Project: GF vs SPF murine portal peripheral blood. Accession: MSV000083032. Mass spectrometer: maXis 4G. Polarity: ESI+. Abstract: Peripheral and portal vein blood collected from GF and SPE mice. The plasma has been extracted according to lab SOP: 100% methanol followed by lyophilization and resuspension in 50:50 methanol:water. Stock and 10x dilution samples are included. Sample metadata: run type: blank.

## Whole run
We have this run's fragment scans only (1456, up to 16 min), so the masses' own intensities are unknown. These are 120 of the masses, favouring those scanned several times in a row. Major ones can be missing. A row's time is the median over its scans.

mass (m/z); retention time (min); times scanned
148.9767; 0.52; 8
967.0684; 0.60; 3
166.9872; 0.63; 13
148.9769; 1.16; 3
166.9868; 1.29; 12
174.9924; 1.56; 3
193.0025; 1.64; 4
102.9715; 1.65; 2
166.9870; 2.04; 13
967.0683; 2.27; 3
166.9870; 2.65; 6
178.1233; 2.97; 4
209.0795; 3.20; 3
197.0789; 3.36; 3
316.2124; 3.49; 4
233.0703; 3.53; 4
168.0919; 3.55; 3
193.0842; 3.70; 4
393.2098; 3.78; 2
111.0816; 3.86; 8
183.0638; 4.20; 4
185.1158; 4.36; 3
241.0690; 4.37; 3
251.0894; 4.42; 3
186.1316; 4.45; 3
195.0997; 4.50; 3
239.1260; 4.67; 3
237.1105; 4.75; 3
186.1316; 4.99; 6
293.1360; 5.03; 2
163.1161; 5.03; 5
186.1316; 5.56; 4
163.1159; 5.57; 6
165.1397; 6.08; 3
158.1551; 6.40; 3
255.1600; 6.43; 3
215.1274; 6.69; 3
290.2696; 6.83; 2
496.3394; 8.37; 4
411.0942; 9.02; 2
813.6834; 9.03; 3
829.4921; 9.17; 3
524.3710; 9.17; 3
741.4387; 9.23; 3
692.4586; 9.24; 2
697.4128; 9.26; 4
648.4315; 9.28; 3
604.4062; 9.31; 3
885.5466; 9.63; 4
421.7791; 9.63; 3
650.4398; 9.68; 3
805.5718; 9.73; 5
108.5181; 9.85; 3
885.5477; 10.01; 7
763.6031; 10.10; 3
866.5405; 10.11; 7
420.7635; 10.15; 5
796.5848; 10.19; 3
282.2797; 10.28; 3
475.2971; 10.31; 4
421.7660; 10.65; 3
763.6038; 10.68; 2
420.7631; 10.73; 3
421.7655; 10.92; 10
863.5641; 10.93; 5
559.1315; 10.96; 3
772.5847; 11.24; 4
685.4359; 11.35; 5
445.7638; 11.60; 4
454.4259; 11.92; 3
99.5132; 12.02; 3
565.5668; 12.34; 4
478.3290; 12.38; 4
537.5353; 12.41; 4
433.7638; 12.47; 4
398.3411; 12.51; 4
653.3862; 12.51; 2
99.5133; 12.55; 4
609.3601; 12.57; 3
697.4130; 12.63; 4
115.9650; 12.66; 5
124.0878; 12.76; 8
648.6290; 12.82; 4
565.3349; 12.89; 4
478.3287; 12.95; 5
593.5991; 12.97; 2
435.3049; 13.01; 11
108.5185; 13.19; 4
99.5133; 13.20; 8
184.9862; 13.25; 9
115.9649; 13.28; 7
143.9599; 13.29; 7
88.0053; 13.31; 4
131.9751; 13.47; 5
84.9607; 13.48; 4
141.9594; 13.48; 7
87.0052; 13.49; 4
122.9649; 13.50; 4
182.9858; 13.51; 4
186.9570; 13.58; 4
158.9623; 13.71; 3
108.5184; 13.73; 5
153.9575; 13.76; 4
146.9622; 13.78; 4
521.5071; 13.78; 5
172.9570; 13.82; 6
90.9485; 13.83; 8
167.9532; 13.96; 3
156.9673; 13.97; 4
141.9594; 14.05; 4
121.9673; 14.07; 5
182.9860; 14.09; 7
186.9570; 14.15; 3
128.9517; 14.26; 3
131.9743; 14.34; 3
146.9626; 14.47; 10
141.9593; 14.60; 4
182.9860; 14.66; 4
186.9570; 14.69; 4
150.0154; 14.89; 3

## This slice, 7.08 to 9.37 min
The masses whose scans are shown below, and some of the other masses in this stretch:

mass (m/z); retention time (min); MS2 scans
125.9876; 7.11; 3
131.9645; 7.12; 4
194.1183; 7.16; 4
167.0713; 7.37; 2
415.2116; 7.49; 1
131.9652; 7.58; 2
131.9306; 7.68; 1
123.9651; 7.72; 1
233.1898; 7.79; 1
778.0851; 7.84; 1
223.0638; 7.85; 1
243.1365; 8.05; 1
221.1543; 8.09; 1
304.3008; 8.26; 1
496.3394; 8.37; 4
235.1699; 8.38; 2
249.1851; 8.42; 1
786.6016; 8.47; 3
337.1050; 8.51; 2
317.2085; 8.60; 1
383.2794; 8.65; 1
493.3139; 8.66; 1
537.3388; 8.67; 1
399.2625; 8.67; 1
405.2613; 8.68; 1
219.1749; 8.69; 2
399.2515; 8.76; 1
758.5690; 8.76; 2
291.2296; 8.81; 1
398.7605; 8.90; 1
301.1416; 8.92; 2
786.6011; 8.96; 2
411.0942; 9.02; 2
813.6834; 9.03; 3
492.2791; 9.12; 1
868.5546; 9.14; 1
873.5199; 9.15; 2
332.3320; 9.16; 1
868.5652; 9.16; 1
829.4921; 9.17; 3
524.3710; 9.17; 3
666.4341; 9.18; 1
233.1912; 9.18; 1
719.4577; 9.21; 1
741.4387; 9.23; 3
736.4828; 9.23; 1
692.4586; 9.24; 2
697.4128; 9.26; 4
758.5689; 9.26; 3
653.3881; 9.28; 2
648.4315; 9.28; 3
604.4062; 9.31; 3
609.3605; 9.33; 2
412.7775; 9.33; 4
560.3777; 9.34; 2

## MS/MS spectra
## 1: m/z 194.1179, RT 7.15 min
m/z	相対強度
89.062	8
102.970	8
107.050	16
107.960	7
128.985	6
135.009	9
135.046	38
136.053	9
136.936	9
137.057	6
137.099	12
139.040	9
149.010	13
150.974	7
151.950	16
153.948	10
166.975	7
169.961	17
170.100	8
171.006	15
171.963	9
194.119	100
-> Best ion formula, uncertain: C11H16NO2+. Some main peaks are unassigned, so the spectrum may be mixed.

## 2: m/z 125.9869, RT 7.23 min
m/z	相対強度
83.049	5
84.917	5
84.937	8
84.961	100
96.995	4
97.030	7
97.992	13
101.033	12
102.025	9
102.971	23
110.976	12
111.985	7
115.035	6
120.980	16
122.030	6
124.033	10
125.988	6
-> Likely inorganic or metal-containing ion. Confidence 0.80.

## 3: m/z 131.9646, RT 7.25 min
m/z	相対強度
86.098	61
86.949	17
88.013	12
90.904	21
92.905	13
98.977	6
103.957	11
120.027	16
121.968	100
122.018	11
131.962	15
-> Likely inorganic or metal-containing ion. This scan alone may not settle the call. Confidence 0.77.

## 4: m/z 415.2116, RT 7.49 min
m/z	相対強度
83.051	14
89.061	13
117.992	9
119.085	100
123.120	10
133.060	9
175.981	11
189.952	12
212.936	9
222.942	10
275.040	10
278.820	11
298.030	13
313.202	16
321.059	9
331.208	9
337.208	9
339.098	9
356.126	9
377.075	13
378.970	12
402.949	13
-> Best ion formula, uncertain: C24H31O6+.

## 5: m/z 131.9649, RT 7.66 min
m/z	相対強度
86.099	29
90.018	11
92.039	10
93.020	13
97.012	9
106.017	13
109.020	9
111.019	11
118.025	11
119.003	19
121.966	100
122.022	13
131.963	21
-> Likely inorganic or metal-containing ion. This scan alone may not settle the call. Confidence 0.75.

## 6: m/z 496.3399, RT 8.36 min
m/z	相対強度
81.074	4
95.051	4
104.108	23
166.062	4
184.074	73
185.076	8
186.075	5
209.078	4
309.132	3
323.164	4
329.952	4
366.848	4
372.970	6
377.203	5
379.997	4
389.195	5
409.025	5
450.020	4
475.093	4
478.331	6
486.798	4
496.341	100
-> Lipid: LPC 16:0 (C24H50NO7P, [M+H]+).
Fragment ions:
104.108: C5H14NO+
184.074: C5H15NO4P+
323.164: C14H28O6P+
478.331: C24H49NO6P+ (H2O lost)
496.341: precursor

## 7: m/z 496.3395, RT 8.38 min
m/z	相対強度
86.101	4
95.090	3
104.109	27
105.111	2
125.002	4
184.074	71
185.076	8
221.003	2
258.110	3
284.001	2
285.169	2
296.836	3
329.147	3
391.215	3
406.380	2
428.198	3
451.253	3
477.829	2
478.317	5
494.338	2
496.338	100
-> Fragments are those of a lysophosphatidylcholine. Mass fits LPC 16:0, C24H50NO7P, as [M+H]+.
Fragment ions:
184.074: C5H15NO4P+
496.338: precursor

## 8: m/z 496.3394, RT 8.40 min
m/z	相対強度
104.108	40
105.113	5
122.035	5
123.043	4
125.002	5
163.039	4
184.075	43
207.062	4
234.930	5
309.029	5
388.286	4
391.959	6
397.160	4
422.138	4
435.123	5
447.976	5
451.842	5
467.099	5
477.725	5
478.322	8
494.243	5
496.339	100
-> [M+H]+ of LPC 16:0, C24H50NO7P (rule-based lipid annotation). Branching and the place of the chain on the backbone are not determined.
Fragment ions:
104.108: C5H14NO+
184.075: C5H15NO4P+
388.286: C24H38NO3+
496.339: precursor

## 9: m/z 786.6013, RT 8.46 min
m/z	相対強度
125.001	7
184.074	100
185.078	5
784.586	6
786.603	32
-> phosphatidylcholine; PC 36:2; C44H84NO8P; [M+H]+. Sum composition; the individual chains are not resolved.
Fragment ions:
125.001: C2H6O4P+
184.074: C5H15NO4P+
786.603: precursor

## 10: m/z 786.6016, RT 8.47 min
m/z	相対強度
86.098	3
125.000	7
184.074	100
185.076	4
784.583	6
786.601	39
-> Lipid: PC 36:2 (C44H84NO8P, [M+H]+). Only the total of carbons and double bonds is known.
Fragment ions:
125.000: C2H6O4P+
184.074: C5H15NO4P+
786.601: precursor

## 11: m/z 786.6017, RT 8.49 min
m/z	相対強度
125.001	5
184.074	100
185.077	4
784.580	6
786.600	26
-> Lipid: PC 36:2 (C44H84NO8P, [M+H]+). Only the total of carbons and double bonds is known.
Fragment ions:
125.001: C2H6O4P+
184.074: C5H15NO4P+
786.600: precursor

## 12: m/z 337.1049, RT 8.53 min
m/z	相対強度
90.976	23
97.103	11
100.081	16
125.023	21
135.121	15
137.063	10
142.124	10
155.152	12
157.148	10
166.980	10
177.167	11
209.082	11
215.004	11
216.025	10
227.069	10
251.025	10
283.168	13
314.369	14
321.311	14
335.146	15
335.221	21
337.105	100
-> Best ion formula, uncertain: C18H18NaO5+. The call may need more than this one scan. Some main peaks are unassigned, so the spectrum may be mixed.

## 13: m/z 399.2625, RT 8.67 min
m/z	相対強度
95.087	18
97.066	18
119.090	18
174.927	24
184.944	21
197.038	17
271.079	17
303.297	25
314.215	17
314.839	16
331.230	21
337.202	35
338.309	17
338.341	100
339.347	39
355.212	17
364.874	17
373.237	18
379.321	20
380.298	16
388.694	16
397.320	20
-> No confident formula. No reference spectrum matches.

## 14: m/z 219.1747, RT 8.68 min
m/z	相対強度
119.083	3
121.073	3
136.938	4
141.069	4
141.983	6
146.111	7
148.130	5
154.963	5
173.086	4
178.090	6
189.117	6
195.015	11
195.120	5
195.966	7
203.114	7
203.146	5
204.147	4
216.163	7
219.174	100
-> Best ion formula, uncertain: C15H23O+. The call may need more than this one scan.

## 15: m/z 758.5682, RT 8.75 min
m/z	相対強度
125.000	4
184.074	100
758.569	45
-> Fragments are those of a phosphatidylcholine. Mass fits PC 34:2, C42H80NO8P, as [M+H]+.
Fragment ions:
125.000: C2H6O4P+
184.074: C5H15NO4P+
758.569: precursor

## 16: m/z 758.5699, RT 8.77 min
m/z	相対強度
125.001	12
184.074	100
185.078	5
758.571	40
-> phosphatidylcholine; PC 34:2; C42H80NO8P; [M+H]+.
Fragment ions:
125.001: C2H6O4P+
184.074: C5H15NO4P+
758.571: precursor

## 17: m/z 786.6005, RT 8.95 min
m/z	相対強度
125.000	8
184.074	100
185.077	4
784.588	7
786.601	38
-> PC 36:2, C44H84NO8P, [M+H]+; phosphatidylcholine by its class-specific fragments.
Fragment ions:
125.000: C2H6O4P+
184.074: C5H15NO4P+
786.601: precursor

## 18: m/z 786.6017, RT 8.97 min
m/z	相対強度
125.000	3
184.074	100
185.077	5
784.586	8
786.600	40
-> [M+H]+ of PC 36:2, C44H84NO8P (rule-based lipid annotation). Only the total of carbons and double bonds is known.
Fragment ions:
184.074: C5H15NO4P+
786.600: precursor

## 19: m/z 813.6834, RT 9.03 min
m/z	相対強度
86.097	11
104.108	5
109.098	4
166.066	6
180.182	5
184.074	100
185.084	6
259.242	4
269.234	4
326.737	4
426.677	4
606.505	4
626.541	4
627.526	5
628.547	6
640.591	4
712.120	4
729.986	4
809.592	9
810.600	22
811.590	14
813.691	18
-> sphingomyelin; SM 42:2;O2; C47H93N2O6P; [M+H]+. Only the total of carbons and double bonds is known.
Fragment ions:
86.097: C5H12N+
104.108: C5H14NO+
166.066: C12H8N+
184.074: C5H15NO4P+
627.526: C36H72N2O4P+
628.547: C37H75NO4P+
813.691: precursor

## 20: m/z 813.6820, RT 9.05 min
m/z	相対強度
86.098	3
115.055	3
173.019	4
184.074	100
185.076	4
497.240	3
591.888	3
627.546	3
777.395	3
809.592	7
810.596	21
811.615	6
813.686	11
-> C47H94N2O6P+; most likely C47H93N2O6P as [M+H]+. No structure assigned. Confidence 0.89.
Fragment ions:
184.074: C5H15NO4P+
813.686: precursor

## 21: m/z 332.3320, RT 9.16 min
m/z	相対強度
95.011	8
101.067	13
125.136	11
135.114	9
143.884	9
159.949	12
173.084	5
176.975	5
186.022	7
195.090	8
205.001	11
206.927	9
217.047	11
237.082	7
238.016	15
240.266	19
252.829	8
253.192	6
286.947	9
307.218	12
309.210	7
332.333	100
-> Best ion formula, uncertain: C23H42N+.

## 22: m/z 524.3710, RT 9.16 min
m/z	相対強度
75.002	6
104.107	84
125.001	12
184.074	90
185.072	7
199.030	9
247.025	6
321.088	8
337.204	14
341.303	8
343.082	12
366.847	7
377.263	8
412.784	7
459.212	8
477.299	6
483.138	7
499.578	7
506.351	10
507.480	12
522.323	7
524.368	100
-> Lipid: LPC 18:0 (C26H54NO7P, [M+H]+).
Fragment ions:
104.107: C5H14NO+
125.001: C2H6O4P+
184.074: C5H15NO4P+

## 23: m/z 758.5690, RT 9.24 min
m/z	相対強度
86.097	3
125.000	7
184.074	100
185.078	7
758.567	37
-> Level 3: PC 34:2 | C42H80NO8P | [M+H]+.
Fragment ions:
125.000: C2H6O4P+
184.074: C5H15NO4P+
758.567: precursor

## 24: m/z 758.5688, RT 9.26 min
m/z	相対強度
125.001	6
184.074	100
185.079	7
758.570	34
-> Lipid: PC 34:2 (C42H80NO8P, [M+H]+).
Fragment ions:
125.001: C2H6O4P+
184.074: C5H15NO4P+
758.570: precursor

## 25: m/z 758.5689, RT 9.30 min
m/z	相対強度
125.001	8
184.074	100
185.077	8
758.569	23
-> PC 34:2, C42H80NO8P, [M+H]+; phosphatidylcholine by its class-specific fragments.
Fragment ions:
125.001: C2H6O4P+
184.074: C5H15NO4P+
758.569: precursor

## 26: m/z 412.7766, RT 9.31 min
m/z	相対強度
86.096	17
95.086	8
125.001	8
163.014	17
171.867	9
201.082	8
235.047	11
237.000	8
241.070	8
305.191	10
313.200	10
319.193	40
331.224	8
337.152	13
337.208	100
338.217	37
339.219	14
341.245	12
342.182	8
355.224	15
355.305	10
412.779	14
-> No confident formula. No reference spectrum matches.

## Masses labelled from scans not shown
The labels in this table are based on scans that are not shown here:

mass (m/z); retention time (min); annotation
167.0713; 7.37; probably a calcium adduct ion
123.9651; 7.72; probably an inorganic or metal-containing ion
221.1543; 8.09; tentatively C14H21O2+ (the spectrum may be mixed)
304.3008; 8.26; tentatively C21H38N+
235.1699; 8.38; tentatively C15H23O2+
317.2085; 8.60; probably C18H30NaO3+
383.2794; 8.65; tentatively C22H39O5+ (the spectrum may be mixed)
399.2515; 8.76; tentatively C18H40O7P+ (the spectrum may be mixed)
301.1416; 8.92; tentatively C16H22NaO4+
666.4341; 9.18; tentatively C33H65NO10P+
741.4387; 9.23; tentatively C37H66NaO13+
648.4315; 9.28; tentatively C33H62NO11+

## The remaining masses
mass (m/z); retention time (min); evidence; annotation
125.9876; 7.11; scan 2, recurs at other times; probably an inorganic or metal-containing ion (perhaps background, or a peak's tail)
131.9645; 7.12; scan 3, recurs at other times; probably an inorganic or metal-containing ion (perhaps background, or a peak's tail)
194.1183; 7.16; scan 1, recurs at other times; tentatively C11H16NO2+ (the spectrum may be mixed) (perhaps background, or a peak's tail)
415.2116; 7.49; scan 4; tentatively C24H31O6+
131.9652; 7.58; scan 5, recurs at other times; probably an inorganic or metal-containing ion (perhaps background, or a peak's tail)
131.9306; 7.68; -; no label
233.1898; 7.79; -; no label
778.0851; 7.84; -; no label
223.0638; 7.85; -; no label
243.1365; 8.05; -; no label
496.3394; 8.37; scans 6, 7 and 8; LPC 16:0, C24H50NO7P [M+H]+
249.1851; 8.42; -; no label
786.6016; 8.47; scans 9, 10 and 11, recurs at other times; PC 36:2, C44H84NO8P [M+H]+ (perhaps background, or a peak's tail)
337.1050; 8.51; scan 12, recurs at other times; tentatively C18H18NaO5+ (the spectrum may be mixed) (perhaps background, or a peak's tail)
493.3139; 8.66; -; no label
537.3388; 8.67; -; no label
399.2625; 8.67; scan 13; no label
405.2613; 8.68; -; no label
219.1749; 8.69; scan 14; tentatively C15H23O+
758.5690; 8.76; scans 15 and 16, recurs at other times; PC 34:2, C42H80NO8P [M+H]+ (perhaps background, or a peak's tail)
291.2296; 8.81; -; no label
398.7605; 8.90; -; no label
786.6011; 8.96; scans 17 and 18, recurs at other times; PC 36:2, C44H84NO8P [M+H]+ (perhaps background, or a peak's tail)
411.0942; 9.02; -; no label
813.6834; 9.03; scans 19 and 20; SM 42:2;O2, C47H93N2O6P [M+H]+
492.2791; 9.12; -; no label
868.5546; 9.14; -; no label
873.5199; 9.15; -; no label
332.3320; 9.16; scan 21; tentatively C23H42N+
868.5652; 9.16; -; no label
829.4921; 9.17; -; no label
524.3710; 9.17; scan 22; LPC 18:0, C26H54NO7P [M+H]+
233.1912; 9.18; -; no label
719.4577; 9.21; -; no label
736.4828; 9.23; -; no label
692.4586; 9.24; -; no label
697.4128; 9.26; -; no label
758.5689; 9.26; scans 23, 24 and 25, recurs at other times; PC 34:2, C42H80NO8P [M+H]+ (perhaps background, or a peak's tail)
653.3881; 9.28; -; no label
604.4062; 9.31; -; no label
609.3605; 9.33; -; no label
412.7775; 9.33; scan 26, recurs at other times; no label (perhaps background, or a peak's tail)
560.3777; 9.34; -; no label